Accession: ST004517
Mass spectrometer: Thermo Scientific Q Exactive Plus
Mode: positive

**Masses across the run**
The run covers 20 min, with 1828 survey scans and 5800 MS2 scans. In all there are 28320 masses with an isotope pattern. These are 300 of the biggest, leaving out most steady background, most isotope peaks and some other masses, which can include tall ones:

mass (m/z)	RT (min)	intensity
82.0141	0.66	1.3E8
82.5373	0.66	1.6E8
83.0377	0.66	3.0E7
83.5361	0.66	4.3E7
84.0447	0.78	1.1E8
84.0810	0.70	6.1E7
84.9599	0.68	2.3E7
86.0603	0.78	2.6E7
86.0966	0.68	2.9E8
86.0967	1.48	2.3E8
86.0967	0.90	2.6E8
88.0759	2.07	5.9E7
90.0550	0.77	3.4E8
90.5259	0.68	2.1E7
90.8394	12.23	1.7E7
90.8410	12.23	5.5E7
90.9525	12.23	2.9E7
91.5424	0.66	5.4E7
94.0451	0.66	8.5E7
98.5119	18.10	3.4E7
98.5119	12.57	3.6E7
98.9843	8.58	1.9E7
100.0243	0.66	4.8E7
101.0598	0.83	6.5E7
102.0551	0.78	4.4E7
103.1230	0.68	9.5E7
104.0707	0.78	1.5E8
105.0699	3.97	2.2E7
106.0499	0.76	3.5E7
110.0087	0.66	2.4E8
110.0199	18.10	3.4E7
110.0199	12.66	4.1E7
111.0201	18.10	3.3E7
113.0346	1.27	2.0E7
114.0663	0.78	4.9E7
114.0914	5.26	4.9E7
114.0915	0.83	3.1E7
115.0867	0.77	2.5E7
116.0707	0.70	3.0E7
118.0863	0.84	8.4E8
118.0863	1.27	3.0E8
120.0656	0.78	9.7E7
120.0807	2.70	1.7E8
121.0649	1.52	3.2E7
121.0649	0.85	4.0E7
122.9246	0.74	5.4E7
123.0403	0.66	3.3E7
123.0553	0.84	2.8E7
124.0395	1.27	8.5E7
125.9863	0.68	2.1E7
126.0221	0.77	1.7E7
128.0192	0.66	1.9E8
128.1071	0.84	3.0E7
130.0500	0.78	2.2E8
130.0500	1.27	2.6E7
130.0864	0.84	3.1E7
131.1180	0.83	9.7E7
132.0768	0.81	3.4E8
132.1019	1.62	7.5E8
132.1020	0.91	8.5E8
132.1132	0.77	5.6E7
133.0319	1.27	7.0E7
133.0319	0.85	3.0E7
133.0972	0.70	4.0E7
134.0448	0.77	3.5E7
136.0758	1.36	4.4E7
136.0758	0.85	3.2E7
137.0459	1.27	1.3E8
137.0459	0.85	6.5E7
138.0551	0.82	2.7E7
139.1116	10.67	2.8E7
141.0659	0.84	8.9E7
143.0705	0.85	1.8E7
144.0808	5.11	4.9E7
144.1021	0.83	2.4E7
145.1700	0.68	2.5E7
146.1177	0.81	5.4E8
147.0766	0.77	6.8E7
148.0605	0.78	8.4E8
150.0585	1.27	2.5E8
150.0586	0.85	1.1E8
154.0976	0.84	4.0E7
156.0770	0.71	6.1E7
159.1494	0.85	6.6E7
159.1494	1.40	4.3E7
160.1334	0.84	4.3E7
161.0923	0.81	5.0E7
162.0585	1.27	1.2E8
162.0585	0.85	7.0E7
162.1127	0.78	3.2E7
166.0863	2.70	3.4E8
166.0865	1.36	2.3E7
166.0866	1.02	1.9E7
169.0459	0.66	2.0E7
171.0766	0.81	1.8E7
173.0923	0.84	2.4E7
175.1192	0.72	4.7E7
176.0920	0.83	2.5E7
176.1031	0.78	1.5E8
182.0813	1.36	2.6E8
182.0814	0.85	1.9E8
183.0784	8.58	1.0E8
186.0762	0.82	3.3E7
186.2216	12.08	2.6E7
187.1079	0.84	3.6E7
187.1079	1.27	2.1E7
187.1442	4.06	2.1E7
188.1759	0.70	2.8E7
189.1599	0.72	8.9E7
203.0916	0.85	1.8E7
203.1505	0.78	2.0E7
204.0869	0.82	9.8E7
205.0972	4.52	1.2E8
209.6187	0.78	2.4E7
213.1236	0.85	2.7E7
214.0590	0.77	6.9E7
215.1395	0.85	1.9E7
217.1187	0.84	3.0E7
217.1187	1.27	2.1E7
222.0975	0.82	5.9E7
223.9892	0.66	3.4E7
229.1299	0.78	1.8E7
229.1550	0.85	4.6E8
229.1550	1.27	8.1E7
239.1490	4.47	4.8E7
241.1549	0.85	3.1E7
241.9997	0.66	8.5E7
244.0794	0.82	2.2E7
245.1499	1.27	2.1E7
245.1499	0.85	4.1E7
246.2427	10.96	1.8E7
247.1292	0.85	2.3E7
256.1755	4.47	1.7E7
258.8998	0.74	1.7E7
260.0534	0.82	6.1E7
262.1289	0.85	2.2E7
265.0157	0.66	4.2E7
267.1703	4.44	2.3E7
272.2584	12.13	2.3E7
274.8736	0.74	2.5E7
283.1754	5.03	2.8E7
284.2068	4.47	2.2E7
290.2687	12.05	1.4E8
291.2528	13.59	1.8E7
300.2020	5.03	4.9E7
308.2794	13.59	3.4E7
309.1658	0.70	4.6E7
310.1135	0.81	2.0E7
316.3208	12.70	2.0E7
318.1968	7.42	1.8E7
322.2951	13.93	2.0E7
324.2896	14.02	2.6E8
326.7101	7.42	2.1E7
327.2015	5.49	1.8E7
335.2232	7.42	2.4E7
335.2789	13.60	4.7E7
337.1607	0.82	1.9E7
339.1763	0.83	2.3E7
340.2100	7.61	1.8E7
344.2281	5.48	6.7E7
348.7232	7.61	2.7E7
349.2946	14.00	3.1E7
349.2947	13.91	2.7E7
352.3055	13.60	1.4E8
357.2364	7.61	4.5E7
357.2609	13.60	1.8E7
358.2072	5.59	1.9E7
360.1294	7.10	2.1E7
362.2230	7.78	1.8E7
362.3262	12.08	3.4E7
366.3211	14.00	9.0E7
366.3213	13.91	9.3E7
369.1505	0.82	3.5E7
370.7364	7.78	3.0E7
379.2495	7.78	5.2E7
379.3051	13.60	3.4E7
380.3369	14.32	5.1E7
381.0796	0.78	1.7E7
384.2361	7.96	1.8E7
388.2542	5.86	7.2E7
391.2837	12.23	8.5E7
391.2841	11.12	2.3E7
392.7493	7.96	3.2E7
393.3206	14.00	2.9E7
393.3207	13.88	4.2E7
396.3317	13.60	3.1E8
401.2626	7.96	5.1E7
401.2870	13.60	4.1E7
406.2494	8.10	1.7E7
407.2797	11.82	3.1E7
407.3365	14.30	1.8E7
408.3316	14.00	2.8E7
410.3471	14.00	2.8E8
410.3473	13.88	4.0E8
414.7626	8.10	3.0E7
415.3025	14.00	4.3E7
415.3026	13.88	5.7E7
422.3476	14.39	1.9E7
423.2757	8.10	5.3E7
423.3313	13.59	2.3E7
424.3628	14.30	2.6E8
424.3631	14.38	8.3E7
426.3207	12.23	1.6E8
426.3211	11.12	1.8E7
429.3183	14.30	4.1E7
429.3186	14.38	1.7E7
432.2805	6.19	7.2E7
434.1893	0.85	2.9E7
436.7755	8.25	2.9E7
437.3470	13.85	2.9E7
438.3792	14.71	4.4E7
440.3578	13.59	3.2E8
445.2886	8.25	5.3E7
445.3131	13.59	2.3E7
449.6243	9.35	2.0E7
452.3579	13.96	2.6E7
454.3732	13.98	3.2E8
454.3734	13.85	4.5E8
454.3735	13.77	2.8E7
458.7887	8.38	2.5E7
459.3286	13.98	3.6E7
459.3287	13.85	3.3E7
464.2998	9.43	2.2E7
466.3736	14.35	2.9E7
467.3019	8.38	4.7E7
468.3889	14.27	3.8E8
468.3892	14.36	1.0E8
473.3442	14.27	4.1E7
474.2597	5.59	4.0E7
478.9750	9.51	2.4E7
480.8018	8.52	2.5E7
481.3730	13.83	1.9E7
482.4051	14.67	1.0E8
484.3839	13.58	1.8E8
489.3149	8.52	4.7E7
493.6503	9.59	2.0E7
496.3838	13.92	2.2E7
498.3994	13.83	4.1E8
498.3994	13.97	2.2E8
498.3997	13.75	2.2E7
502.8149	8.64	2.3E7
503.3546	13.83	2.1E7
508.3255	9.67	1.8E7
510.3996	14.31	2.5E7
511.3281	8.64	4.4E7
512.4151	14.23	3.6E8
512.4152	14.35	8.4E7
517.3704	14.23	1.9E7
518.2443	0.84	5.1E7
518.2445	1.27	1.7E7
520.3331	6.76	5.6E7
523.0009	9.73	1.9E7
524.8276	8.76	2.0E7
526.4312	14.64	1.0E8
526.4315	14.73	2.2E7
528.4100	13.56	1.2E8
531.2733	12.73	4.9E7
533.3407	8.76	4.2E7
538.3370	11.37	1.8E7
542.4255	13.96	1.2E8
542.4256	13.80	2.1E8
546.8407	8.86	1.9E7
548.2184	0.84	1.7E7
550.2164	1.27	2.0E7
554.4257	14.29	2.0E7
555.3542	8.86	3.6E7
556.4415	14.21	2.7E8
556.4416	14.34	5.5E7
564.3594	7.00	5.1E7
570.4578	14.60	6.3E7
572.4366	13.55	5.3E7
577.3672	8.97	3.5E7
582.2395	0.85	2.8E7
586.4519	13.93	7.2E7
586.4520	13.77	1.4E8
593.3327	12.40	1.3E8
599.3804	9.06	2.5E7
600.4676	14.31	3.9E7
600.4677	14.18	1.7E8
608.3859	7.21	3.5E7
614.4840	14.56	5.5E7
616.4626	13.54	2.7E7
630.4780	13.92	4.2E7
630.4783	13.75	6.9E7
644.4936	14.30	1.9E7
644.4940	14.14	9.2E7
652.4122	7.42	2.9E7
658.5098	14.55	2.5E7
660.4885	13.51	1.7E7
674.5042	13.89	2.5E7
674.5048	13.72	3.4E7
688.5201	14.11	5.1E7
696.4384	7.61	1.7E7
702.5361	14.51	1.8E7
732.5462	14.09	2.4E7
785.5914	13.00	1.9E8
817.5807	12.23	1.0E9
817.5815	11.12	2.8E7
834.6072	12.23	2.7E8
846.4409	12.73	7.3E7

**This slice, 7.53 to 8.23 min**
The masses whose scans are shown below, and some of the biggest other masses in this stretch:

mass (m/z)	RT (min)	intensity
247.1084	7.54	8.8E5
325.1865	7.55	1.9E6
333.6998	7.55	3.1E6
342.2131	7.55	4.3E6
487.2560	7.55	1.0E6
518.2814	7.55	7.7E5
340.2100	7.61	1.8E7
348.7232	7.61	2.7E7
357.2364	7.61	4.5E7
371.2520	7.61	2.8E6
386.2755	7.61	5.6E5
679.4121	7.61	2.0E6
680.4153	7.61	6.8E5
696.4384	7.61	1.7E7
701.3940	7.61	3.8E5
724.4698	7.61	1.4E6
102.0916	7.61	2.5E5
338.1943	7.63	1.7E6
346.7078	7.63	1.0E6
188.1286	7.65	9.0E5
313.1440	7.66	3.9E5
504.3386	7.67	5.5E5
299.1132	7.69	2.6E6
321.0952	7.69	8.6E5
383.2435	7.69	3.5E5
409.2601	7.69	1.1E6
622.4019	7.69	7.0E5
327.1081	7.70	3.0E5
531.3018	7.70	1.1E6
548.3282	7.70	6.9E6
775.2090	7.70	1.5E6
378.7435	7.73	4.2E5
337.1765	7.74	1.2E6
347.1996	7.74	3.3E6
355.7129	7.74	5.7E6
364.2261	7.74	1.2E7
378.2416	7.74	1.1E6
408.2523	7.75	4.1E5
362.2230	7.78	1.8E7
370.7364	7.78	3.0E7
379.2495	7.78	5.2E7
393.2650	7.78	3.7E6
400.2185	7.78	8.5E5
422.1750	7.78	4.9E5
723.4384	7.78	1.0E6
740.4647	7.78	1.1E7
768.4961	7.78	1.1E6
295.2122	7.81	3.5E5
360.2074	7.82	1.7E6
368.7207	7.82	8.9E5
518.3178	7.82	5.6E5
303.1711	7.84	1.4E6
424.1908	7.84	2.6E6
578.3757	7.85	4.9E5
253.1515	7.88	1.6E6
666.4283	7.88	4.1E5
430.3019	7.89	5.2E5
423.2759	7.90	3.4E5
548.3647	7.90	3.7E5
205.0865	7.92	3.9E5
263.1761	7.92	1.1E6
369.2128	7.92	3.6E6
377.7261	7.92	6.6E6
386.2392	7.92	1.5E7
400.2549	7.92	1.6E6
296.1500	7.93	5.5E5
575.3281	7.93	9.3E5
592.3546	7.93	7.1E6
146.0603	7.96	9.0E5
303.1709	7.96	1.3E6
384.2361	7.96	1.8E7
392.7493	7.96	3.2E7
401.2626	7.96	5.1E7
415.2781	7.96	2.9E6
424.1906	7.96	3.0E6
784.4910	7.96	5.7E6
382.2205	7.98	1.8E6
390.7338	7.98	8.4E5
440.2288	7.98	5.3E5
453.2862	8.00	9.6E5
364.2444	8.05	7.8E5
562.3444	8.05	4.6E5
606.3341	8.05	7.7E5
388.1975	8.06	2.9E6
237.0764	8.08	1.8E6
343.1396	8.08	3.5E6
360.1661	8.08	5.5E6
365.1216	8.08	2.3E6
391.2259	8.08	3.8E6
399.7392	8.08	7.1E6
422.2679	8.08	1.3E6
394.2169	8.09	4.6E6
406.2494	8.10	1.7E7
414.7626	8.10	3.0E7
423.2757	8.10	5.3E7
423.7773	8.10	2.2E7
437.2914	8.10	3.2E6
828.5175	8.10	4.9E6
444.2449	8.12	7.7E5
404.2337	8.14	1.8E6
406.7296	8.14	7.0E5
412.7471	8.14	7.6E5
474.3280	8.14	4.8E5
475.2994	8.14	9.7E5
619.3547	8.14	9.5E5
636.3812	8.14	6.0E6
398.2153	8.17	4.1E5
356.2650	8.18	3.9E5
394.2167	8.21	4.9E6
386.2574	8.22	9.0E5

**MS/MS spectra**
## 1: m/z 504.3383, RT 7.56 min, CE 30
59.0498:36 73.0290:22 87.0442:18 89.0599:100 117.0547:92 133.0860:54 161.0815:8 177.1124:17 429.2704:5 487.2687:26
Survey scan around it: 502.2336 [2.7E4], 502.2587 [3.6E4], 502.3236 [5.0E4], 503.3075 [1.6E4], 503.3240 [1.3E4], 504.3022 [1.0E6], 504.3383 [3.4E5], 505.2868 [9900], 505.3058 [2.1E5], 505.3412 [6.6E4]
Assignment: Likely formula C22H46O11 ([M+NH4]+, ion C22H50NO11+). Class: Organooxygen compounds.
Ranked candidates for C22H46O11 [M+NH4]+:
- 0.09 CC(O)COC(C)COCCOCCOCCOCCOCCOCCOCCOCCO (in silico)
- 0.05 CC(CO)OCC(C)OCCOCCOCCOCCOCCOCCOCCOCCO (in silico)
- 0.86 other
Fragment ions:
- 429.2704 = C19H41O10+ (C3H9NO lost)
- 177.1124 = C8H17O4+
- 161.0815 = C7H13O4+
- 117.0547 = C5H9O3+
- 89.0599 = C4H9O2+
- 87.0442 = C4H7O2+
- 73.0290 = C3H5O2+
- 59.0498 = C3H7O+

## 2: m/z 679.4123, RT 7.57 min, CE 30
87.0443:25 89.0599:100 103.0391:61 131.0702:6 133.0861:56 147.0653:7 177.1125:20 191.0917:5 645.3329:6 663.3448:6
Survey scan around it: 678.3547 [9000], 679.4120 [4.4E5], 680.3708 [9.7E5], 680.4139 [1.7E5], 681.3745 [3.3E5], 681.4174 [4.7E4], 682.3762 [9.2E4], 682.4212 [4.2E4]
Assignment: [M+H]+ of C30H62O16, probably HO-PEG15-OH, OCCOCCOCCOCCOCCOCCOCCOCCOCCOCCOCCOCCOCCOCCOCCO. Class: Organooxygen compounds.
Ranked candidates for C30H62O16 [M+H]+:
- 0.83 HO-PEG15-OH, OCCOCCOCCOCCOCCOCCOCCOCCOCCOCCOCCOCCOCCOCCOCCO
- 0.17 other
Fragment ions:
- 191.0917 = C8H15O5+
- 177.1125 = C8H17O4+
- 147.0653 = C6H11O4+
- 131.0702 = C6H11O3+
- 103.0391 = C4H7O3+
- 89.0599 = C4H9O2+
- 87.0443 = C4H7O2+

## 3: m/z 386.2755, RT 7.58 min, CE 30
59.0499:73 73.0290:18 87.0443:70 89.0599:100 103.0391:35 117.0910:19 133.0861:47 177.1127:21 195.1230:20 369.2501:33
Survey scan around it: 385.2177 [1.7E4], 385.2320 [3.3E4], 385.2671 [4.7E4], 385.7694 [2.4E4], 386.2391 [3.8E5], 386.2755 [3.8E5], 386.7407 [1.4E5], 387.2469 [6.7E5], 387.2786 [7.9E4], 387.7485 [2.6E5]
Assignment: Likely formula C17H36O8 ([M+NH4]+, ion C17H40NO8+). Class: Organooxygen compounds.
Ranked candidates for C17H36O8 [M+NH4]+:
- 0.15 CC(CO)OCC(C)OCC(C)OCCOCCOCCOCCO (in silico)
- 0.04 CCCOCCOCCOCCOCCOCCOCCOCCO
- 0.81 other
Fragment ions:
- 369.2501 = C17H37O8+ (NH3 lost)
- 195.1230 = C8H19O5+
- 177.1127 = C8H17O4+
- 117.0910 = C6H13O2+
- 103.0391 = C4H7O3+
- 89.0599 = C4H9O2+
- 87.0443 = C4H7O2+
- 73.0290 = C3H5O2+
- 59.0499 = C3H7O+

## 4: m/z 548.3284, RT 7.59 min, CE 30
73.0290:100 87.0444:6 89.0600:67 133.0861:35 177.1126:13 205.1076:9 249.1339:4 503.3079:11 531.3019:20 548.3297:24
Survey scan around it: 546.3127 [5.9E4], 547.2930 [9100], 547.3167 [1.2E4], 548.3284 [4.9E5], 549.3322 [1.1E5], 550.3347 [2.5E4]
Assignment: Likely formula C23H46O13 ([M+NH4]+, ion C23H50NO13+).
Ranked candidates for C23H46O13 [M+NH4]+:
- 0.20 O=COCCOCCOCCOCCOCCOCCOCCOCCOCCOCCOCCO (in silico)
- 0.80 other
Fragment ions:
- 548.3297 = C23H50NO13+ (precursor)
- 531.3019 = C23H47O13+ (NH3 lost)
- 503.3079 = C22H47O12+ (CH3NO lost)
- 249.1339 = C11H21O6+
- 205.1076 = C9H17O5+
- 177.1126 = C8H17O4+
- 89.0600 = C4H9O2+
- 87.0444 = C4H7O2+
- 73.0290 = C3H5O2+

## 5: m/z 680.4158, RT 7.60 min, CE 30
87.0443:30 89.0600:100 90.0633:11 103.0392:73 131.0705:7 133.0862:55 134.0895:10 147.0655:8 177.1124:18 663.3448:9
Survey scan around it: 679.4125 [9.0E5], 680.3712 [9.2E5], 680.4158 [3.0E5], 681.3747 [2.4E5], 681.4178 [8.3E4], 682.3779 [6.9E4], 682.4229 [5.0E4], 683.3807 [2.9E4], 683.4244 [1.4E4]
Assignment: [M+H]+ of C30H62O16; best candidate, uncertain: HO-PEG15-OH, OCCOCCOCCOCCOCCOCCOCCOCCOCCOCCOCCOCCOCCOCCOCCO. Class: Organooxygen compounds. What was isolated is the M+1 isotope of that ion. The spectrum may be mixed.

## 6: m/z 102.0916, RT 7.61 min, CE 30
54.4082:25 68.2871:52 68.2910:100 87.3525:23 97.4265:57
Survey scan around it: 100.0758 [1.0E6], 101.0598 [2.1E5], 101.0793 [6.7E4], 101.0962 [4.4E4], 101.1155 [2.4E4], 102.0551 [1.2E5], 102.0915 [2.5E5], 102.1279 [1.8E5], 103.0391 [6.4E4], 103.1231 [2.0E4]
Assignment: Tentative composition C5H12NO+. This ion alone may not settle the call. Some main peaks are unassigned, so the spectrum may be mixed. The spectrum may be mixed.

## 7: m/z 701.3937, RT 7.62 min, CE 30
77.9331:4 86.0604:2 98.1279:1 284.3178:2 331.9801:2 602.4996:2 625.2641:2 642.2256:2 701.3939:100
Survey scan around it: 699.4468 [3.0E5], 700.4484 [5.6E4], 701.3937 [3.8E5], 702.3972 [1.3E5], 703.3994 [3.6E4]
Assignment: Appears at about the same time as scan 2, and together they fit one molecule, C30H62O16, as [M+H]+ there and [M+Na]+ here. So this ion is probably C30H62NaO16+.

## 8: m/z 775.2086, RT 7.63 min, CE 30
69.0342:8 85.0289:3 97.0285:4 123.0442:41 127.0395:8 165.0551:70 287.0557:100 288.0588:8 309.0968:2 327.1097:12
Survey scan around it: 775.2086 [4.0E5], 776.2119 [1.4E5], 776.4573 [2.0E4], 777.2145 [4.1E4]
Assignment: Ion formula C36H39O19+; adduct and structure open. Class: Flavonoids.
Fragment ions:
- 287.0557 = C15H11O6+
- 165.0551 = C9H9O3+
- 127.0395 = C6H7O3+
- 123.0442 = C7H7O2+
- 97.0285 = C5H5O2+
- 69.0342 = C4H5O+

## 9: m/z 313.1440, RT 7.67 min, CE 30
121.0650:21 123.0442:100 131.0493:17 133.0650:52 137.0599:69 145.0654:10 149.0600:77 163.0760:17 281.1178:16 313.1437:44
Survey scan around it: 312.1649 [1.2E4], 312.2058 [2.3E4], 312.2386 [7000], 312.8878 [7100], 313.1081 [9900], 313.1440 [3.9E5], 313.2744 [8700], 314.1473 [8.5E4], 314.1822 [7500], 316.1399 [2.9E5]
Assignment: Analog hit: Secoisolariciresinol | COc1cc(CC(CO)C(CO)Cc2ccc(O)c(OC)c2)ccc1O | [M+H-2H2O]+ | delta -14.0157 | -CH2. That gives C19H21O4+. Treat the relationship as a lead only.
Fragment ions:
- 313.1437 = C19H21O4+ (precursor)
- 281.1178 = C18H17O3+ (CH4O lost)
- 163.0760 = C10H11O2+
- 149.0600 = C9H9O2+
- 145.0654 = C10H9O+
- 137.0599 = C8H9O2+
- 133.0650 = C9H9O+
- 131.0493 = C9H7O+
- 123.0442 = C7H7O2+
- 121.0650 = C8H9O+

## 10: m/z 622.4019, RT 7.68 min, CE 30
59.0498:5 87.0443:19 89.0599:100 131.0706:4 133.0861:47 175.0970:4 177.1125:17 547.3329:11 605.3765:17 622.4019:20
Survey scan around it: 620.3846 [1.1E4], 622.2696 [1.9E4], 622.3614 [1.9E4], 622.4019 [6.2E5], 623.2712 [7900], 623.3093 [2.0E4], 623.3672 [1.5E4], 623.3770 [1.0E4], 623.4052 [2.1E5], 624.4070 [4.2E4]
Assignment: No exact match. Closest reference: dodecaethylene glycol, OCCOCCOCCOCCOCCOCCOCCOCCOCCOCCOCCOCCO ([M+NH4]+ 564.3590), shifted by +58.0419 (+C3H6O). Formula C27H56O14, [M+NH4]+. Treat the relationship as a lead only.
Fragment ions:
- 622.4019 = C27H60NO14+ (precursor)
- 605.3765 = C27H57O14+ (NH3 lost)
- 547.3329 = C24H51O13+ (C3H9NO lost)
- 177.1125 = C8H17O4+
- 175.0970 = C8H15O4+
- 131.0706 = C6H11O3+
- 89.0599 = C4H9O2+
- 87.0443 = C4H7O2+

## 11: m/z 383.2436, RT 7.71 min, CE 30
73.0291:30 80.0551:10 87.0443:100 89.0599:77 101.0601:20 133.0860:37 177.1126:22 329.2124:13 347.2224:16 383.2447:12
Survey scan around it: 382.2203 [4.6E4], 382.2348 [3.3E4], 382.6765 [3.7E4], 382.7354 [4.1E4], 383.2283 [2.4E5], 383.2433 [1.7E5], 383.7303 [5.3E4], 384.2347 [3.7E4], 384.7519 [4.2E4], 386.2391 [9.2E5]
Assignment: Tentative composition C21H35O6+. Class: Steroids and steroid derivatives. The spectrum may be mixed.
Fragment ions:
- 383.2447 = C21H35O6+ (precursor)
- 347.2224 = C21H31O4+ (2 H2O lost)
- 329.2124 = C21H29O3+ (3 H2O lost)
- 101.0601 = C5H9O2+
- 87.0443 = C4H7O2+
- 73.0291 = C3H5O2+

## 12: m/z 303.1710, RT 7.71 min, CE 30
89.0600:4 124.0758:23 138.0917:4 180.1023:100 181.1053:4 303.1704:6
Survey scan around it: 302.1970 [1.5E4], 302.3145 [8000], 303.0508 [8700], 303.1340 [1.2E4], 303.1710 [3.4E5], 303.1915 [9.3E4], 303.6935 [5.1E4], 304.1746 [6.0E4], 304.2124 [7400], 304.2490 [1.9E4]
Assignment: Tentative composition C17H23N2O3+.
Fragment ions:
- 303.1704 = C17H23N2O3+ (precursor)
- 180.1023 = C10H14NO2+
- 138.0917 = C8H12NO+
- 124.0758 = C7H10NO+

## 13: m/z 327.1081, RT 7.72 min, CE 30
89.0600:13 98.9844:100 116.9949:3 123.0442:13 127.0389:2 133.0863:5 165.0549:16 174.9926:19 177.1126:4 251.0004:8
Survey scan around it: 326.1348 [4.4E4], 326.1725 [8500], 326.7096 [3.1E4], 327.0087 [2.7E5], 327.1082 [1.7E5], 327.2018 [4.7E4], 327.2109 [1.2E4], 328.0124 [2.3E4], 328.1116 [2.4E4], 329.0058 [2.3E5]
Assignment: Fragments with one fitting formula: 123.0442 C7H7O2+, 89.0600 C4H9O2+. Formula: undetermined. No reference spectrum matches. The spectrum may be mixed.

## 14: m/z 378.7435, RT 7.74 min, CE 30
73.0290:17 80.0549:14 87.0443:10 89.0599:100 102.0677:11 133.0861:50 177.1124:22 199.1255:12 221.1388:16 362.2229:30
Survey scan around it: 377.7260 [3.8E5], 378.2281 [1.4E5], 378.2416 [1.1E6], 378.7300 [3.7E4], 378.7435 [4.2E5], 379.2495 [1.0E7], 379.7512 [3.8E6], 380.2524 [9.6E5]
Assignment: Fragments with one fitting formula: 89.0599 C4H9O2+, 87.0443 C4H7O2+, 73.0290 C3H5O2+. Commonly read as 89.0599 (polyethylene glycol unit), though other structures fit. Formula: undetermined. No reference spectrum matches. The spectrum may be mixed.

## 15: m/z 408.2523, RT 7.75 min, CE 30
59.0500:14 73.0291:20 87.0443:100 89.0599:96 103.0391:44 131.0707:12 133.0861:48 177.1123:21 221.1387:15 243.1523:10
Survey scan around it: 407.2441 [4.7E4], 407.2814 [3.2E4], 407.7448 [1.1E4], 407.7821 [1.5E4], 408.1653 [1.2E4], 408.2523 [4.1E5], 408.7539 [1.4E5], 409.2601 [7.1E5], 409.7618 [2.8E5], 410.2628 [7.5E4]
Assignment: Fragments with one fitting formula: 131.0707 C6H11O3+, 103.0391 C4H7O3+, 89.0599 C4H9O2+, 87.0443 C4H7O2+, 73.0291 C3H5O2+. Commonly read as 89.0599 (polyethylene glycol unit), though other structures fit. Candidate ion formulas, none certain: C19H39NO6P+ 0.09. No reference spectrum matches.

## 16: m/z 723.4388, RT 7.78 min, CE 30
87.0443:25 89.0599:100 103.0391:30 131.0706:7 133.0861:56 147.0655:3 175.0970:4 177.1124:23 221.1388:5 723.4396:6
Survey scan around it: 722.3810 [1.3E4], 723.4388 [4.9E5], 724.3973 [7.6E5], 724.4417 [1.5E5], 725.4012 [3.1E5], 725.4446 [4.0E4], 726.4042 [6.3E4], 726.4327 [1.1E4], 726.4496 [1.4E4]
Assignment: C32H66O17, seen as [M+H]+; assigned to HO-PEG16-OH, OCCOCCOCCOCCOCCOCCOCCOCCOCCOCCOCCOCCOCCOCCOCCOCCO. Class: Organooxygen compounds.
Ranked candidates for C32H66O17 [M+H]+:
- 0.93 HO-PEG16-OH, OCCOCCOCCOCCOCCOCCOCCOCCOCCOCCOCCOCCOCCOCCOCCOCCO
- 0.07 other
Fragment ions:
- 723.4396 = C32H67O17+ (precursor)
- 221.1388 = C10H21O5+
- 177.1124 = C8H17O4+
- 131.0706 = C6H11O3+
- 103.0391 = C4H7O3+
- 89.0599 = C4H9O2+
- 87.0443 = C4H7O2+

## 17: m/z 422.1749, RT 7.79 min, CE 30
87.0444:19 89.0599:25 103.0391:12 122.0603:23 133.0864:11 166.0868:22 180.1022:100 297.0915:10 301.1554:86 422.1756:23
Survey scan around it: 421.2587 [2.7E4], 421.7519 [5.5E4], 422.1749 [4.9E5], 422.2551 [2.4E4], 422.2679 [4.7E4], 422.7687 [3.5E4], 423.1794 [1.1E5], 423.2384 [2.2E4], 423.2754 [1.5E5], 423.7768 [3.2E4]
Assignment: Candidate ion formulas, none certain: C20H28N3O5S+ 0.65. If right, neutral C20H27N3O5S, [M+H]+. Under C20H28N3O5S+: peaks explained: 301.1554 C17H21N2O3+, 297.0915 C13H17N2O4S+, 180.1022 C10H14NO2+, 166.0868 C9H12NO2+, 122.0603 C7H8NO+, 103.0391 C4H7O3+, 87.0444 C4H7O2+. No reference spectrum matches.

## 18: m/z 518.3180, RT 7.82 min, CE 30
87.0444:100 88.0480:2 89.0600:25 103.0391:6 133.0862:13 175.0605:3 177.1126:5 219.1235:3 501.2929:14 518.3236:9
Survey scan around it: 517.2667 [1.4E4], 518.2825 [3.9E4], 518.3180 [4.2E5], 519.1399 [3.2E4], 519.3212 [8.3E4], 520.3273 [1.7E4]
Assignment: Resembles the [M+NH4]+ spectrum of undecaethylene glycol (OCCOCCOCCOCCOCCOCCOCCOCCOCCOCCOCCO, m/z 520.3328); the precursor differs by -H2. That gives C22H44O12 ([M+NH4]+). The link is tentative.
Fragment ions:
- 518.3236 = C22H48NO12+ (precursor)
- 501.2929 = C22H45O12+ (NH3 lost)
- 219.1235 = C10H19O5+
- 177.1126 = C8H17O4+
- 89.0600 = C4H9O2+
- 87.0444 = C4H7O2+

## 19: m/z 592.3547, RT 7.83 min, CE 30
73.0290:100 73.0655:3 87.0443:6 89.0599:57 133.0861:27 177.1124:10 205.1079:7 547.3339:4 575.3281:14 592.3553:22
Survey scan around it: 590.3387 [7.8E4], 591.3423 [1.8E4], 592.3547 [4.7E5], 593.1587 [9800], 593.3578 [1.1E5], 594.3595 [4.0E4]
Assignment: Likely formula C25H50O14 ([M+NH4]+, ion C25H54NO14+). Class: Carboxylic acids and derivatives.
Ranked candidates for C25H50O14 [M+NH4]+:
- 0.19 O=COCCOCCOCCOCCOCCOCCOCCOCCOCCOCCOCCOCCO (in silico)
- 0.05 COC(=O)COCCOCCOCCOCCOCCOCCOCCOCCOCCOCCOCCO
- 0.04 O=C(O)CCOCCOCCOCCOCCOCCOCCOCCOCCOCCOCCOCCO
- 0.72 other
Fragment ions:
- 592.3553 = C25H54NO14+ (precursor)
- 575.3281 = C25H51O14+ (NH3 lost)
- 547.3339 = C24H51O13+ (CH3NO lost)
- 205.1079 = C9H17O5+
- 177.1124 = C8H17O4+
- 89.0599 = C4H9O2+
- 87.0443 = C4H7O2+
- 73.0290 = C3H5O2+

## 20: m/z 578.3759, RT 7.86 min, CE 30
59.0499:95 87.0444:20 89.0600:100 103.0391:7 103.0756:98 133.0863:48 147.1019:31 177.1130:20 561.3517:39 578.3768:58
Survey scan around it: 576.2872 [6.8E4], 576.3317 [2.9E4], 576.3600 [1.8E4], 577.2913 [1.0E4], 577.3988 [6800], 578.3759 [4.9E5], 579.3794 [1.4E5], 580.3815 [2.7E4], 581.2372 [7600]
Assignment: [M+NH4]+ of C25H52O13, probably COCCOCCOCCOCCOCCOCCOCCOCCOCCOCCOCCOCCO. Class: Organooxygen compounds.
Ranked candidates for C25H52O13 [M+NH4]+:
- 0.72 COCCOCCOCCOCCOCCOCCOCCOCCOCCOCCOCCOCCO
- 0.28 other
Fragment ions:
- 578.3768 = C25H56NO13+ (precursor)
- 177.1130 = C8H17O4+
- 147.1019 = C7H15O3+
- 103.0756 = C5H11O2+
- 103.0391 = C4H7O3+
- 89.0600 = C4H9O2+
- 87.0444 = C4H7O2+
- 59.0499 = C3H7O+

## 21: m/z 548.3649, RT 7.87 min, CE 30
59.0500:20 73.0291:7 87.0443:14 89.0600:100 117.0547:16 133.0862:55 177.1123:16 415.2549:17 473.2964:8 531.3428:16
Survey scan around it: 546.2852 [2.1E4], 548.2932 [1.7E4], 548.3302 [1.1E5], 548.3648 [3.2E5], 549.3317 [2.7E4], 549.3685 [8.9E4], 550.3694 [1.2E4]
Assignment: Likely formula C24H50O12 ([M+NH4]+, ion C24H54NO12+). Class: Organooxygen compounds.
Ranked candidates for C24H50O12 [M+NH4]+:
- 0.09 CC(CO)OCC(C)OCCOCCOCCOCCOCCOCCOCCOCCOCCO (in silico)
- 0.06 CC(O)COC(C)COCCOCCOCCOCCOCCOCCOCCOCCOCCO (in silico)
- 0.85 other
Fragment ions:
- 473.2964 = C21H45O11+ (C3H9NO lost)
- 415.2549 = C18H39O10+
- 177.1123 = C8H17O4+
- 117.0547 = C5H9O3+
- 89.0600 = C4H9O2+
- 87.0443 = C4H7O2+
- 73.0291 = C3H5O2+
- 59.0500 = C3H7O+

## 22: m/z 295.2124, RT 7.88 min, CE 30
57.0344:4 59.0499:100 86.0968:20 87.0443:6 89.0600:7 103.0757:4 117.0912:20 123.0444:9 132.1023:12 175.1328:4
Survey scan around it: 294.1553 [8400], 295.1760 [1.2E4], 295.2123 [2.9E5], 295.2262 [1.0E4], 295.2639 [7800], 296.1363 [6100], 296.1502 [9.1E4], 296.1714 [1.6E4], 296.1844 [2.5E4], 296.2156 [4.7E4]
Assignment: Candidate ion formulas, none certain: C15H27N4O2+ 0.67. If right, neutral C15H26N4O2, [M+H]+. Under C15H27N4O2+: assigned ions: 132.1023 C6H14NO2+, 123.0444 C7H7O2+, 117.0912 C6H13O2+, 87.0443 C4H7O2+, 86.0968 C5H12N+, 59.0499 C3H7O+, 57.0344 C3H5O+. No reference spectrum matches.

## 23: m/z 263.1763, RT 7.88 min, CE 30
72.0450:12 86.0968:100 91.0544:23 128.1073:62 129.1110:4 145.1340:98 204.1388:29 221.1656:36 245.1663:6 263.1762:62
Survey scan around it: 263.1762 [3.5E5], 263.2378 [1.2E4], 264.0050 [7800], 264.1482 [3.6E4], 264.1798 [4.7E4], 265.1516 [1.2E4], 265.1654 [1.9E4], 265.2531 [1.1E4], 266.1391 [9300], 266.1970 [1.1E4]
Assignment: [M+H]+ of C15H22N2O2, probably N1-acetyl-N7-phenylacetyl cadaverine, CC(=O)NCCCCCNC(=O)Cc1ccccc1. Class: Benzene and substituted derivatives.
Ranked candidates for C15H22N2O2 [M+H]+:
- 0.75 N1-acetyl-N7-phenylacetyl cadaverine, CC(=O)NCCCCCNC(=O)Cc1ccccc1
- 0.25 other
Fragment ions:
- 263.1762 = C15H23N2O2+ (precursor)
- 221.1656 = C13H21N2O+ (C2H2O lost)
- 204.1388 = C13H18NO+ (C2H5NO lost)
- 145.1340 = C7H17N2O+
- 128.1073 = C7H14NO+
- 91.0544 = C7H7+ benzyl/tropylium
- 86.0968 = C5H12N+
- 72.0450 = C3H6NO+

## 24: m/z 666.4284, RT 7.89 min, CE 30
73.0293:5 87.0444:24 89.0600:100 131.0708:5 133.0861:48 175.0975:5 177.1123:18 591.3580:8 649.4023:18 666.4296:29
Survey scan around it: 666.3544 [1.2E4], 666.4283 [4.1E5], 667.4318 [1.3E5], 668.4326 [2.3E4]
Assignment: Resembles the [M+NH4]+ spectrum of HO-PEG13-OH (OCCOCCOCCOCCOCCOCCOCCOCCOCCOCCOCCOCCOCCO, m/z 608.3852); the precursor differs by +C3H6O. Ion C29H64NO15+, neutral C29H60O15. The link is tentative.
Fragment ions:
- 666.4296 = C29H64NO15+ (precursor)
- 177.1123 = C8H17O4+
- 89.0600 = C4H9O2+
- 87.0444 = C4H7O2+

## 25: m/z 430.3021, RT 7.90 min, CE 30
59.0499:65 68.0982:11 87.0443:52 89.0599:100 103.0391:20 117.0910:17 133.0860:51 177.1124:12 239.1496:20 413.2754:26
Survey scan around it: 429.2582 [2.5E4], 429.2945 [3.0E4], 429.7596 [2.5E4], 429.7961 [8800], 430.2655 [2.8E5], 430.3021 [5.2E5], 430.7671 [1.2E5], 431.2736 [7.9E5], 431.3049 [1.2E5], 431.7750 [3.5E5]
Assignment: Likely formula C19H40O9 ([M+NH4]+, ion C19H44NO9+). Class: Organooxygen compounds.
Ranked candidates for C19H40O9 [M+NH4]+:
- 0.15 CC(CO)OCC(C)OCC(C)OCCOCCOCCOCCOCCO (in silico)
- 0.85 other
Fragment ions:
- 413.2754 = C19H41O9+ (NH3 lost)
- 239.1496 = C10H23O6+
- 177.1124 = C8H17O4+
- 117.0910 = C6H13O2+
- 103.0391 = C4H7O3+
- 89.0599 = C4H9O2+
- 87.0443 = C4H7O2+
- 59.0499 = C3H7O+

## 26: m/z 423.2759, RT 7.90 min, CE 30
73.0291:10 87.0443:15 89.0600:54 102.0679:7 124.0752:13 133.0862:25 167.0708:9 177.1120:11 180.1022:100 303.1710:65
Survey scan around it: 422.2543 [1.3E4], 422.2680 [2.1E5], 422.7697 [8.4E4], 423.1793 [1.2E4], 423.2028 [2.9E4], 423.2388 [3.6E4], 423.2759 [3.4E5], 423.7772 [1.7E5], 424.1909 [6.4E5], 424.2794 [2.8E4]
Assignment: Fragments with one fitting formula: 89.0600 C4H9O2+, 87.0443 C4H7O2+, 73.0291 C3H5O2+. Commonly read as 89.0600 (polyethylene glycol unit), though other structures fit. Formula: undetermined. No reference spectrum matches. The spectrum may be mixed.

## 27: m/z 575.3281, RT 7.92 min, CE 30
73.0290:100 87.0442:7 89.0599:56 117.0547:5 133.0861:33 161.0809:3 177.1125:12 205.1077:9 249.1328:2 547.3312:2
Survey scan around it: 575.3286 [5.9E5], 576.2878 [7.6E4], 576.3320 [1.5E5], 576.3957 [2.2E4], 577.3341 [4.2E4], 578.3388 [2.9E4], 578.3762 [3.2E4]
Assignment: Appears at about the same time as scan 19, and the two masses fit one molecule, C25H50O14, as [M+NH4]+ there and [M+H]+ here. So this ion is probably C25H51O14+.
Fragment ions:
- 205.1077 = C9H17O5+
- 177.1125 = C8H17O4+
- 117.0547 = C5H9O3+
- 89.0599 = C4H9O2+
- 87.0442 = C4H7O2+
- 73.0290 = C3H5O2+

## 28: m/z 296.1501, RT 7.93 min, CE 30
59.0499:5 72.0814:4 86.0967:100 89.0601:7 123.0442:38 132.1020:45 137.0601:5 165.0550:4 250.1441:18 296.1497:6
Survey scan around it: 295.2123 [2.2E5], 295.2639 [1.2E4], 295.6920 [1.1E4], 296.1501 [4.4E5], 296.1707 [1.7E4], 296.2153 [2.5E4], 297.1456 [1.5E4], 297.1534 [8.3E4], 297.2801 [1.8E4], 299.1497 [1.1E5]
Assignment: Tentatively CCC(C)C(NC(=O)CCc1ccc(O)c(O)c1)C(=O)O or a related isomer (C15H21NO5, [M+H]+). Class: Carboxylic acids and derivatives.
Ranked candidates for C15H21NO5 [M+H]+:
- 0.40 CCC(C)C(NC(=O)CCc1ccc(O)c(O)c1)C(=O)O
- 0.04 CC(C)CC(NC(=O)CCc1ccc(O)c(O)c1)C(=O)O
- 0.56 other
Fragment ions:
- 296.1497 = C15H22NO5+ (precursor)
- 250.1441 = C14H20NO3+ (CH2O2 lost)
- 165.0550 = C9H9O3+
- 137.0601 = C8H9O2+
- 132.1020 = C6H14NO2+
- 123.0442 = C7H7O2+
- 89.0601 = C4H9O2+
- 86.0967 = C5H12N+
- 72.0814 = C4H10N+
- 59.0499 = C3H7O+

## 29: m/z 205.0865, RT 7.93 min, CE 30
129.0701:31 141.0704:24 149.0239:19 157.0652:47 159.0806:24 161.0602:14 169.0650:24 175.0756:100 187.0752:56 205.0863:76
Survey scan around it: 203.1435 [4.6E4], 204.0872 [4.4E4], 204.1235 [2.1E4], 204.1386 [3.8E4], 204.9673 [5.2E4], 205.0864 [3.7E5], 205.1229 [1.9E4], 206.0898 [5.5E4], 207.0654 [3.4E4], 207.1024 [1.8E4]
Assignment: Ion formula C12H13O3+; adduct and structure open.
Fragment ions:
- 205.0863 = C12H13O3+ (precursor)
- 187.0752 = C12H11O2+ (H2O lost)
- 175.0756 = C11H11O2+ (CH2O lost)
- 169.0650 = C12H9O+ (2 H2O lost)
- 161.0602 = C10H9O2+ (C2H4O lost)
- 159.0806 = C11H11O+ (CH2O2 lost)
- 157.0652 = C11H9O+ (CH4O2 lost)
- 149.0239 = C8H5O3+ (C4H8 lost)
- 141.0704 = C11H9+ (CH2O2 + H2O lost)
- 129.0701 = C10H9+ (C2H4O3 lost)

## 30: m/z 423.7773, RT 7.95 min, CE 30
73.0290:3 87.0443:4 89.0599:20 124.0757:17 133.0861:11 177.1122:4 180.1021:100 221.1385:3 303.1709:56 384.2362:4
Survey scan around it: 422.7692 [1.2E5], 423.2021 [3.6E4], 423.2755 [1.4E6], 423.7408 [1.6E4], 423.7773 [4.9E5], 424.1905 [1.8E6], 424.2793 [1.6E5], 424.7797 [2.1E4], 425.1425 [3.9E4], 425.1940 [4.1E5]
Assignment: Fragments with one fitting formula: 124.0757 C7H10NO+, 89.0599 C4H9O2+. Commonly read as 89.0599 (polyethylene glycol unit), though other structures fit. Formula: undetermined. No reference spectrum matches. The spectrum may be mixed.

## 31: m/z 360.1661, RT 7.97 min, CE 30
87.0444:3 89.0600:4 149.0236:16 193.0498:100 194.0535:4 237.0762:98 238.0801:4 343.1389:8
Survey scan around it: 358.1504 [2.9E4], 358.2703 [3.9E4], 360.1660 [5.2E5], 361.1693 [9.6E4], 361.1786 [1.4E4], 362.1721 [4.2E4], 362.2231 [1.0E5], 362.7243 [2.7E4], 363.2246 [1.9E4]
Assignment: Likely formula C16H22O8 ([M+NH4]+, ion C16H26NO8+).
Ranked candidates for C16H22O8 [M+NH4]+:
- 0.45 O=C(OCCO)c1ccc(C(=O)OCCOCCOCCO)cc1
- 0.22 bis[2-(2-hydroxyethoxy)ethyl] benzene-1,4-dicarboxylate, O=C(OCCOCCO)c1ccc(C(=O)OCCOCCO)cc1
- 0.07 bis[2-(2-hydroxyethoxy)ethyl] benzene-1,2-dicarboxylate, O=C(OCCOCCO)c1ccccc1C(=O)OCCOCCO
- 0.05 bis[2-(2-hydroxyethoxy)ethyl] benzene-1,3-dicarboxylate, O=C(OCCOCCO)c1cccc(C(=O)OCCOCCO)c1
- 0.21 other
Fragment ions:
- 343.1389 = C16H23O8+ (NH3 lost)
- 193.0498 = C10H9O4+
- 149.0236 = C8H5O3+

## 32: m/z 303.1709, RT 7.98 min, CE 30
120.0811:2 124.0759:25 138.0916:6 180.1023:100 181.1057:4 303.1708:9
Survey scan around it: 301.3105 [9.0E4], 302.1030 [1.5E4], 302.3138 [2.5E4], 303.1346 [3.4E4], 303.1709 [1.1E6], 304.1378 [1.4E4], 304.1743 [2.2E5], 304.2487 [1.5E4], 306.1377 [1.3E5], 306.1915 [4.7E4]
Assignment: Tentative composition C17H23N2O3+.
Fragment ions:
- 303.1708 = C17H23N2O3+ (precursor)
- 180.1023 = C10H14NO2+
- 138.0916 = C8H12NO+
- 124.0759 = C7H10NO+

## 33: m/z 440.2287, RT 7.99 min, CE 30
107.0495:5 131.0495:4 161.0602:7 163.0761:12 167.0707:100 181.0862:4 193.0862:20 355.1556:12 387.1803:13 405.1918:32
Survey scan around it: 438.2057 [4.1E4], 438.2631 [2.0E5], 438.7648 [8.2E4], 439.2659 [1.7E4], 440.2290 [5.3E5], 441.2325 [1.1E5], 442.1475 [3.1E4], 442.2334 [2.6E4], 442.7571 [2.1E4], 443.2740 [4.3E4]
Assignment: [M+NH4]+ of C22H30O8; best candidate, uncertain: 5,5'-Dimethoxysecoisolariciresinol, COc1cc(CC(CO)C(CO)Cc2cc(OC)c(O)c(OC)c2)cc(OC)c1O. Class: Dibenzylbutane lignans.
Ranked candidates for C22H30O8 [M+NH4]+:
- 0.52 5,5'-Dimethoxysecoisolariciresinol, COc1cc(CC(CO)C(CO)Cc2cc(OC)c(O)c(OC)c2)cc(OC)c1O
- 0.48 other
Fragment ions:
- 405.1918 = C22H29O7+ (H2O + NH3 lost)
- 387.1803 = C22H27O6+ (2 H2O + NH3 lost)
- 355.1556 = C21H23O5+
- 193.0862 = C11H13O3+
- 167.0707 = C9H11O3+
- 163.0761 = C10H11O2+
- 161.0602 = C10H9O2+
- 131.0495 = C9H7O+
- 107.0495 = C7H7O+

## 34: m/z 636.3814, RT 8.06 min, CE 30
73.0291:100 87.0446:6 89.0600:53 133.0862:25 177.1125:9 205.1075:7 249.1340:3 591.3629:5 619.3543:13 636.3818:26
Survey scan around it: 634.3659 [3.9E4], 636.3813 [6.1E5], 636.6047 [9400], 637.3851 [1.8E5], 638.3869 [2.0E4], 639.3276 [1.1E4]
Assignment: Likely formula C27H54O15 ([M+NH4]+, ion C27H58NO15+). Class: Carboxylic acids and derivatives.
Ranked candidates for C27H54O15 [M+NH4]+:
- 0.16 O=C(O)CCOCCOCCOCCOCCOCCOCCOCCOCCOCCOCCOCCOCCO
- 0.11 O=COCCOCCOCCOCCOCCOCCOCCOCCOCCOCCOCCOCCOCCO (in silico)
- 0.07 COC(=O)COCCOCCOCCOCCOCCOCCOCCOCCOCCOCCOCCOCCO
- 0.66 other
Fragment ions:
- 636.3818 = C27H58NO15+ (precursor)
- 619.3543 = C27H55O15+ (NH3 lost)
- 205.1075 = C9H17O5+
- 177.1125 = C8H17O4+
- 89.0600 = C4H9O2+
- 87.0446 = C4H7O2+
- 73.0291 = C3H5O2+

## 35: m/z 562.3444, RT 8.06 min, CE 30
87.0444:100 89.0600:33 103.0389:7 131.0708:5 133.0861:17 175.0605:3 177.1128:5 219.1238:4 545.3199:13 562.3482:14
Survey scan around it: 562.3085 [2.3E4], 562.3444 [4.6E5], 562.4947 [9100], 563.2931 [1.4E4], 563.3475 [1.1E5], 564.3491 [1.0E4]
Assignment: Likely formula C24H48O13 ([M+NH4]+, ion C24H52NO13+). Class: Organooxygen compounds.
Ranked candidates for C24H48O13 [M+NH4]+:
- 0.22 CC(=O)OCCOCCOCCOCCOCCOCCOCCOCCOCCOCCOCCO (in silico)
- 0.78 other
Fragment ions:
- 562.3482 = C24H52NO13+ (precursor)
- 545.3199 = C24H49O13+ (NH3 lost)
- 219.1238 = C10H19O5+
- 177.1128 = C8H17O4+
- 131.0708 = C6H11O3+
- 103.0389 = C4H7O3+
- 89.0600 = C4H9O2+
- 87.0444 = C4H7O2+

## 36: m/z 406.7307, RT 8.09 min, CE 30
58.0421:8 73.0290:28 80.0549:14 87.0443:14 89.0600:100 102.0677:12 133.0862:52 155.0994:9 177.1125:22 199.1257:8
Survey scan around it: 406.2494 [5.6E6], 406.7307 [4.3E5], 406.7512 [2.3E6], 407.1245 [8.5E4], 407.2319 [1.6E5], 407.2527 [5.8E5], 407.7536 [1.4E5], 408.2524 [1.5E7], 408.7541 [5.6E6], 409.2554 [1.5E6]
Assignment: Fragments with one fitting formula: 89.0600 C4H9O2+, 87.0443 C4H7O2+, 73.0290 C3H5O2+. Commonly read as 89.0600 (polyethylene glycol unit), though other structures fit. Formula: undetermined. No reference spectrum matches. The spectrum may be mixed.

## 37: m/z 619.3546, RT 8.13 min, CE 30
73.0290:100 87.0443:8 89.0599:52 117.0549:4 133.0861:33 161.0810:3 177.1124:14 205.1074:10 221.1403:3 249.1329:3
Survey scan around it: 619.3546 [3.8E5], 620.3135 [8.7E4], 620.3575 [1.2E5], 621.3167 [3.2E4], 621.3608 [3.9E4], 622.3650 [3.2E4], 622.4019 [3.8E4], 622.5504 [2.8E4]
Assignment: Elutes with scan 34, and together they fit one molecule, C27H54O15, as [M+NH4]+ there and [M+H]+ here. The ion is then C27H55O15+.
Ranked candidates for C27H54O15 [M+H]+:
- 0.15 O=COCCOCCOCCOCCOCCOCCOCCOCCOCCOCCOCCOCCOCCO (in silico)
- 0.09 O=C(O)CCOCCOCCOCCOCCOCCOCCOCCOCCOCCOCCOCCOCCO
- 0.76 other
Fragment ions:
- 205.1074 = C9H17O5+
- 177.1124 = C8H17O4+
- 89.0599 = C4H9O2+
- 87.0443 = C4H7O2+
- 73.0290 = C3H5O2+

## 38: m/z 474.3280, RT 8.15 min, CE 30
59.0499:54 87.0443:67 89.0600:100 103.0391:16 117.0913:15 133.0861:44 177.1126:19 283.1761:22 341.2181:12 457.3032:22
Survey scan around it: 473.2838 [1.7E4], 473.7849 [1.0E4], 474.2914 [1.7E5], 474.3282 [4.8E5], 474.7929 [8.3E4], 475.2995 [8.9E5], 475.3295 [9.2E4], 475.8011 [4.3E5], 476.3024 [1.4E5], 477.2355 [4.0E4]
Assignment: Likely formula C21H44O10 ([M+NH4]+, ion C21H48NO10+).
Ranked candidates for C21H44O10 [M+NH4]+:
- 0.12 CC(CO)OCC(C)OCC(C)OCCOCCOCCOCCOCCOCCO (in silico)
- 0.04 CC(O)COC(C)COC(C)COCCOCCOCCOCCOCCOCCO (in silico)
- 0.84 other
Fragment ions:
- 457.3032 = C21H45O10+ (NH3 lost)
- 341.2181 = C15H33O8+
- 283.1761 = C12H27O7+
- 177.1126 = C8H17O4+
- 117.0913 = C6H13O2+
- 103.0391 = C4H7O3+
- 89.0600 = C4H9O2+
- 87.0443 = C4H7O2+
- 59.0499 = C3H7O+

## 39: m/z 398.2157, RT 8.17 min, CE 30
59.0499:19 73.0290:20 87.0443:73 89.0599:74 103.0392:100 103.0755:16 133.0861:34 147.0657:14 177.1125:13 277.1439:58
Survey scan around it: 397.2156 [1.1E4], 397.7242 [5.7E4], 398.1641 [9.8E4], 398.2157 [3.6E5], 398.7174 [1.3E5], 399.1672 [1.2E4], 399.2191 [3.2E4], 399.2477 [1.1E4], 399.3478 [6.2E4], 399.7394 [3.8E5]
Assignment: Fragments with one fitting formula: 103.0755 C5H11O2+, 103.0392 C4H7O3+, 89.0599 C4H9O2+, 87.0443 C4H7O2+, 73.0290 C3H5O2+, 59.0499 C3H7O+. Commonly read as 89.0599 (polyethylene glycol unit), though other structures fit. Candidate ion formulas, none certain: C18H31F3NO5+ 0.15; C20H32NO7+ 0.14. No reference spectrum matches.

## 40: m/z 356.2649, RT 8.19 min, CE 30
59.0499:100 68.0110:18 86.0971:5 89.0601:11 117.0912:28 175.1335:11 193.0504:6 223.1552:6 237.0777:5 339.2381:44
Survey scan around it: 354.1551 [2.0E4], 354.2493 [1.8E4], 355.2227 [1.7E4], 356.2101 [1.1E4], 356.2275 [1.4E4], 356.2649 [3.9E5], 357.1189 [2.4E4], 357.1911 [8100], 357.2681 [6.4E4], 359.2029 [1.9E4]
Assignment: Likely formula C16H34O7 ([M+NH4]+, ion C16H38NO7+). Class: Organooxygen compounds.
Ranked candidates for C16H34O7 [M+NH4]+:
- 0.12 CC(CO)OCC(C)OCC(C)OCC(C)OCCOCCO (in silico)
- 0.05 COCC(O)COC(C)COC(C)COC(C)COC(C)CO
- 0.04 OCCCOCCCOCCCOCCCOCCOCCO (in silico)
- 0.03 CC(O)COC(C)COC(C)COC(C)COCCOCCO
- 0.76 other
Fragment ions:
- 339.2381 = C16H35O7+ (NH3 lost)
- 223.1552 = C10H23O5+
- 175.1335 = C9H19O3+
- 117.0912 = C6H13O2+
- 89.0601 = C4H9O2+
- 59.0499 = C3H7O+

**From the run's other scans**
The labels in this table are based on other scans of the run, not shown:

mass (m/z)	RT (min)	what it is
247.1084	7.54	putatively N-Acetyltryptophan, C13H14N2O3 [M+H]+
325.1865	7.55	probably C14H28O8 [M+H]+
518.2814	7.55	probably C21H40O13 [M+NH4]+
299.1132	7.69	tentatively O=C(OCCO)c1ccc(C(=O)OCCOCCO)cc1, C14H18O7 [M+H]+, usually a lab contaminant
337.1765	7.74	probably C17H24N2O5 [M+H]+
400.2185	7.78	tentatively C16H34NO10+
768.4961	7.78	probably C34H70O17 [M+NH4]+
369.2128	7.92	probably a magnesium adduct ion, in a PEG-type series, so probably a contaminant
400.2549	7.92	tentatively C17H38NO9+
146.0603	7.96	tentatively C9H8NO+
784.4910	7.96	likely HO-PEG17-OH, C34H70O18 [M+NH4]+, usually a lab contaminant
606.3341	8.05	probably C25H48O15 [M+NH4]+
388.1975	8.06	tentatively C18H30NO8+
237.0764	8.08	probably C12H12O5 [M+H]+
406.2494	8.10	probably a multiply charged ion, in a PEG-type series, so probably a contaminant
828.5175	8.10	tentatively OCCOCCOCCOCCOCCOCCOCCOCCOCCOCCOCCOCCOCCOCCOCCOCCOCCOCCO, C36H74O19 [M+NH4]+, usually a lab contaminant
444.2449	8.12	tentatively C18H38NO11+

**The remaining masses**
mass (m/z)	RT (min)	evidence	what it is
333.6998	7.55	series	likely an ethoxylated polymer, one of a series with steps of C2H4O
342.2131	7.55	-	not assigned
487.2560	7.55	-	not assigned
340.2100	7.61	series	likely an ethoxylated polymer, one of a series with steps of C2H4O
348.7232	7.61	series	likely an ethoxylated polymer, one of a series with steps of C2H4O
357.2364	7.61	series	likely an ethoxylated polymer, one of a series with steps of C2H4O
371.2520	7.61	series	likely an ethoxylated polymer, one of a series with steps of C2H4O
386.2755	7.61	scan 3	probably C17H36O8 [M+NH4]+
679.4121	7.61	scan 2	likely HO-PEG15-OH, C30H62O16 [M+H]+, usually a lab contaminant
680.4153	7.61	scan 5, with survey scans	probably an isotope peak of 679.4121
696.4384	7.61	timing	probably [M+NH4]+ of the molecule that gives 679.4121 (likely HO-PEG15-OH), usually a lab contaminant
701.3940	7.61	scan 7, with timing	probably [M+Na]+ of the molecule that gives 679.4121 (likely HO-PEG15-OH), usually a lab contaminant
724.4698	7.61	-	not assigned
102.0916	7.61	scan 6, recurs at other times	tentatively C5H12NO+ (the spectrum may be mixed) (perhaps background, or a peak's tail)
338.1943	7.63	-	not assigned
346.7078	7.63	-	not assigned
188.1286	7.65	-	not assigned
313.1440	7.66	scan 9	C19H21O4+
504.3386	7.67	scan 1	probably C22H46O11 [M+NH4]+
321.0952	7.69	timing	probably [M+Na]+ of the molecule that gives 299.1132 (tentatively O=C(OCCO)c1ccc(C(=O)OCCOCCO)cc1), usually a lab contaminant
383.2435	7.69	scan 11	tentatively C21H35O6+ (the spectrum may be mixed)
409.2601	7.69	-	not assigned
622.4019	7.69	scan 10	probably C27H56O14 [M+NH4]+
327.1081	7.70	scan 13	not assigned
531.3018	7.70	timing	probably [M+H]+ of the molecule that gives 548.3282 (C23H46O13), in a PEG-type series, so probably a contaminant
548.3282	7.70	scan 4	probably C23H46O13 [M+NH4]+, in a PEG-type series, so probably a contaminant
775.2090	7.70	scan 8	C36H39O19+
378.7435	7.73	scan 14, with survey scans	probably an isotope peak of 378.2416
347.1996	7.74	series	likely an ethoxylated polymer, one of a series with steps of C2H4O
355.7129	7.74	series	likely an ethoxylated polymer, one of a series with steps of C2H4O
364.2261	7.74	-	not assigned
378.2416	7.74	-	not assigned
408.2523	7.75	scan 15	not assigned
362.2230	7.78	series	likely an ethoxylated polymer, one of a series with steps of C2H4O
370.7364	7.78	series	likely an ethoxylated polymer, one of a series with steps of C2H4O
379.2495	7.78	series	likely an ethoxylated polymer, one of a series with steps of C2H4O
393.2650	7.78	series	likely an ethoxylated polymer, one of a series with steps of C2H4O
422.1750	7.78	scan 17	not assigned
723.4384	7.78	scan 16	HO-PEG16-OH, C32H66O17 [M+H]+, usually a lab contaminant
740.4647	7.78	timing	probably [M+NH4]+ of the molecule that gives 723.4384 (HO-PEG16-OH), usually a lab contaminant
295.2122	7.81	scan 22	not assigned
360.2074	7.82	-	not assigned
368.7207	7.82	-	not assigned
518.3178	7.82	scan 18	probably C22H44O12 [M+NH4]+
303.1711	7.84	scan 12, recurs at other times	tentatively C17H23N2O3+ (perhaps background, or a peak's tail)
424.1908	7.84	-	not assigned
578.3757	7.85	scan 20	likely COCCOCCOCCOCCOCCOCCOCCOCCOCCOCCOCCOCCO, C25H52O13 [M+NH4]+, usually a lab contaminant
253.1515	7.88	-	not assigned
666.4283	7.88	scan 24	probably C29H60O15 [M+NH4]+
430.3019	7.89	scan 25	probably C19H40O9 [M+NH4]+
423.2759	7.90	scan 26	not assigned
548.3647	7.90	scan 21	probably C24H50O12 [M+NH4]+
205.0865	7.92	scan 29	C12H13O3+
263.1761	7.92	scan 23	likely N1-acetyl-N7-phenylacetyl cadaverine, C15H22N2O2 [M+H]+
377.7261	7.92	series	likely an ethoxylated polymer, one of a series with steps of C2H4O
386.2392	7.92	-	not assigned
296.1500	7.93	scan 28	tentatively CCC(C)C(NC(=O)CCc1ccc(O)c(O)c1)C(=O)O or an isomer, C15H21NO5 [M+H]+
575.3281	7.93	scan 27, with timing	probably [M+H]+ of the molecule that gives 592.3546 (C25H50O14), in a PEG-type series, so probably a contaminant
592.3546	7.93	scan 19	probably C25H50O14 [M+NH4]+, in a PEG-type series, so probably a contaminant
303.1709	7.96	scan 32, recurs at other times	tentatively C17H23N2O3+ (perhaps background, or a peak's tail)
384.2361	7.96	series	likely an ethoxylated polymer, one of a series with steps of C2H4O
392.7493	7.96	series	likely an ethoxylated polymer, one of a series with steps of C2H4O
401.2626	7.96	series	likely an ethoxylated polymer, one of a series with steps of C2H4O
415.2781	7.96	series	likely an ethoxylated polymer, one of a series with steps of C2H4O
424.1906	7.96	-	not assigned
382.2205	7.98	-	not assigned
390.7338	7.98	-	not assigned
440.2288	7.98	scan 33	tentatively 5,5'-Dimethoxysecoisolariciresinol, C22H30O8 [M+NH4]+
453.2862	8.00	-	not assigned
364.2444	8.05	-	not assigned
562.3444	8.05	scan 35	probably C24H48O13 [M+NH4]+
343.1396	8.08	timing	probably [M+H]+ of the molecule that gives 360.1661 (C16H22O8), in a PEG-type series, so probably a contaminant
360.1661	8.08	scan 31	probably C16H22O8 [M+NH4]+, in a PEG-type series, so probably a contaminant
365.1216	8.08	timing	probably [M+Na]+ of the molecule that gives 360.1661 (C16H22O8), in a PEG-type series, so probably a contaminant
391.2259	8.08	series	likely an ethoxylated polymer, one of a series with steps of C2H4O
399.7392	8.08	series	likely an ethoxylated polymer, one of a series with steps of C2H4O
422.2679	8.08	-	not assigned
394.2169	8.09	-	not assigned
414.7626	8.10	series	likely an ethoxylated polymer, one of a series with steps of C2H4O
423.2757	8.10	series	likely an ethoxylated polymer, one of a series with steps of C2H4O
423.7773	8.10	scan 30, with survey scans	probably an isotope peak of 423.2757
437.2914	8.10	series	likely an ethoxylated polymer, one of a series with steps of C2H4O
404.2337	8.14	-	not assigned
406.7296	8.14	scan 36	not assigned
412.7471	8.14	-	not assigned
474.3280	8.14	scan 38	probably C21H44O10 [M+NH4]+
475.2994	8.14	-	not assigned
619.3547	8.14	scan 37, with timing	probably [M+H]+ of the molecule that gives 636.3812 (C27H54O15), in a PEG-type series, so probably a contaminant
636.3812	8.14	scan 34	probably C27H54O15 [M+NH4]+, in a PEG-type series, so probably a contaminant
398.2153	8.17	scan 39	not assigned
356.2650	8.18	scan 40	probably C16H34O7 [M+NH4]+
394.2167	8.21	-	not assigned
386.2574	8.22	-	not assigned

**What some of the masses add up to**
- At 7.61 min, 3 masses probably come from one molecule, likely HO-PEG15-OH (C30H62O16), usually a lab contaminant: 679.4121 [M+H]+, 701.3940 [M+Na]+ and 696.4384 [M+NH4]+.
- At 7.69 min, 2 masses probably come from one molecule, tentatively O=C(OCCO)c1ccc(C(=O)OCCOCCO)cc1 (C14H18O7), usually a lab contaminant: 299.1132 [M+H]+ and 321.0952 [M+Na]+.
- At 7.70 min, 2 masses probably come from one molecule, C23H46O13, in a PEG-type series, so probably a contaminant: 548.3282 [M+NH4]+ and 531.3018 [M+H]+.
- At 7.78 min, 2 masses probably come from one molecule, HO-PEG16-OH (C32H66O17), usually a lab contaminant: 723.4384 [M+H]+ and 740.4647 [M+NH4]+.
- At 7.93 min, 2 masses probably come from one molecule, C25H50O14, in a PEG-type series, so probably a contaminant: 592.3546 [M+NH4]+ and 575.3281 [M+H]+.
- At 8.08 min, 3 masses probably come from one molecule, C16H22O8, in a PEG-type series, so probably a contaminant: 360.1661 [M+NH4]+, 343.1396 [M+H]+ and 365.1216 [M+Na]+.
- At 8.14 min, 2 masses probably come from one molecule, C27H54O15, in a PEG-type series, so probably a contaminant: 636.3812 [M+NH4]+ and 619.3547 [M+H]+.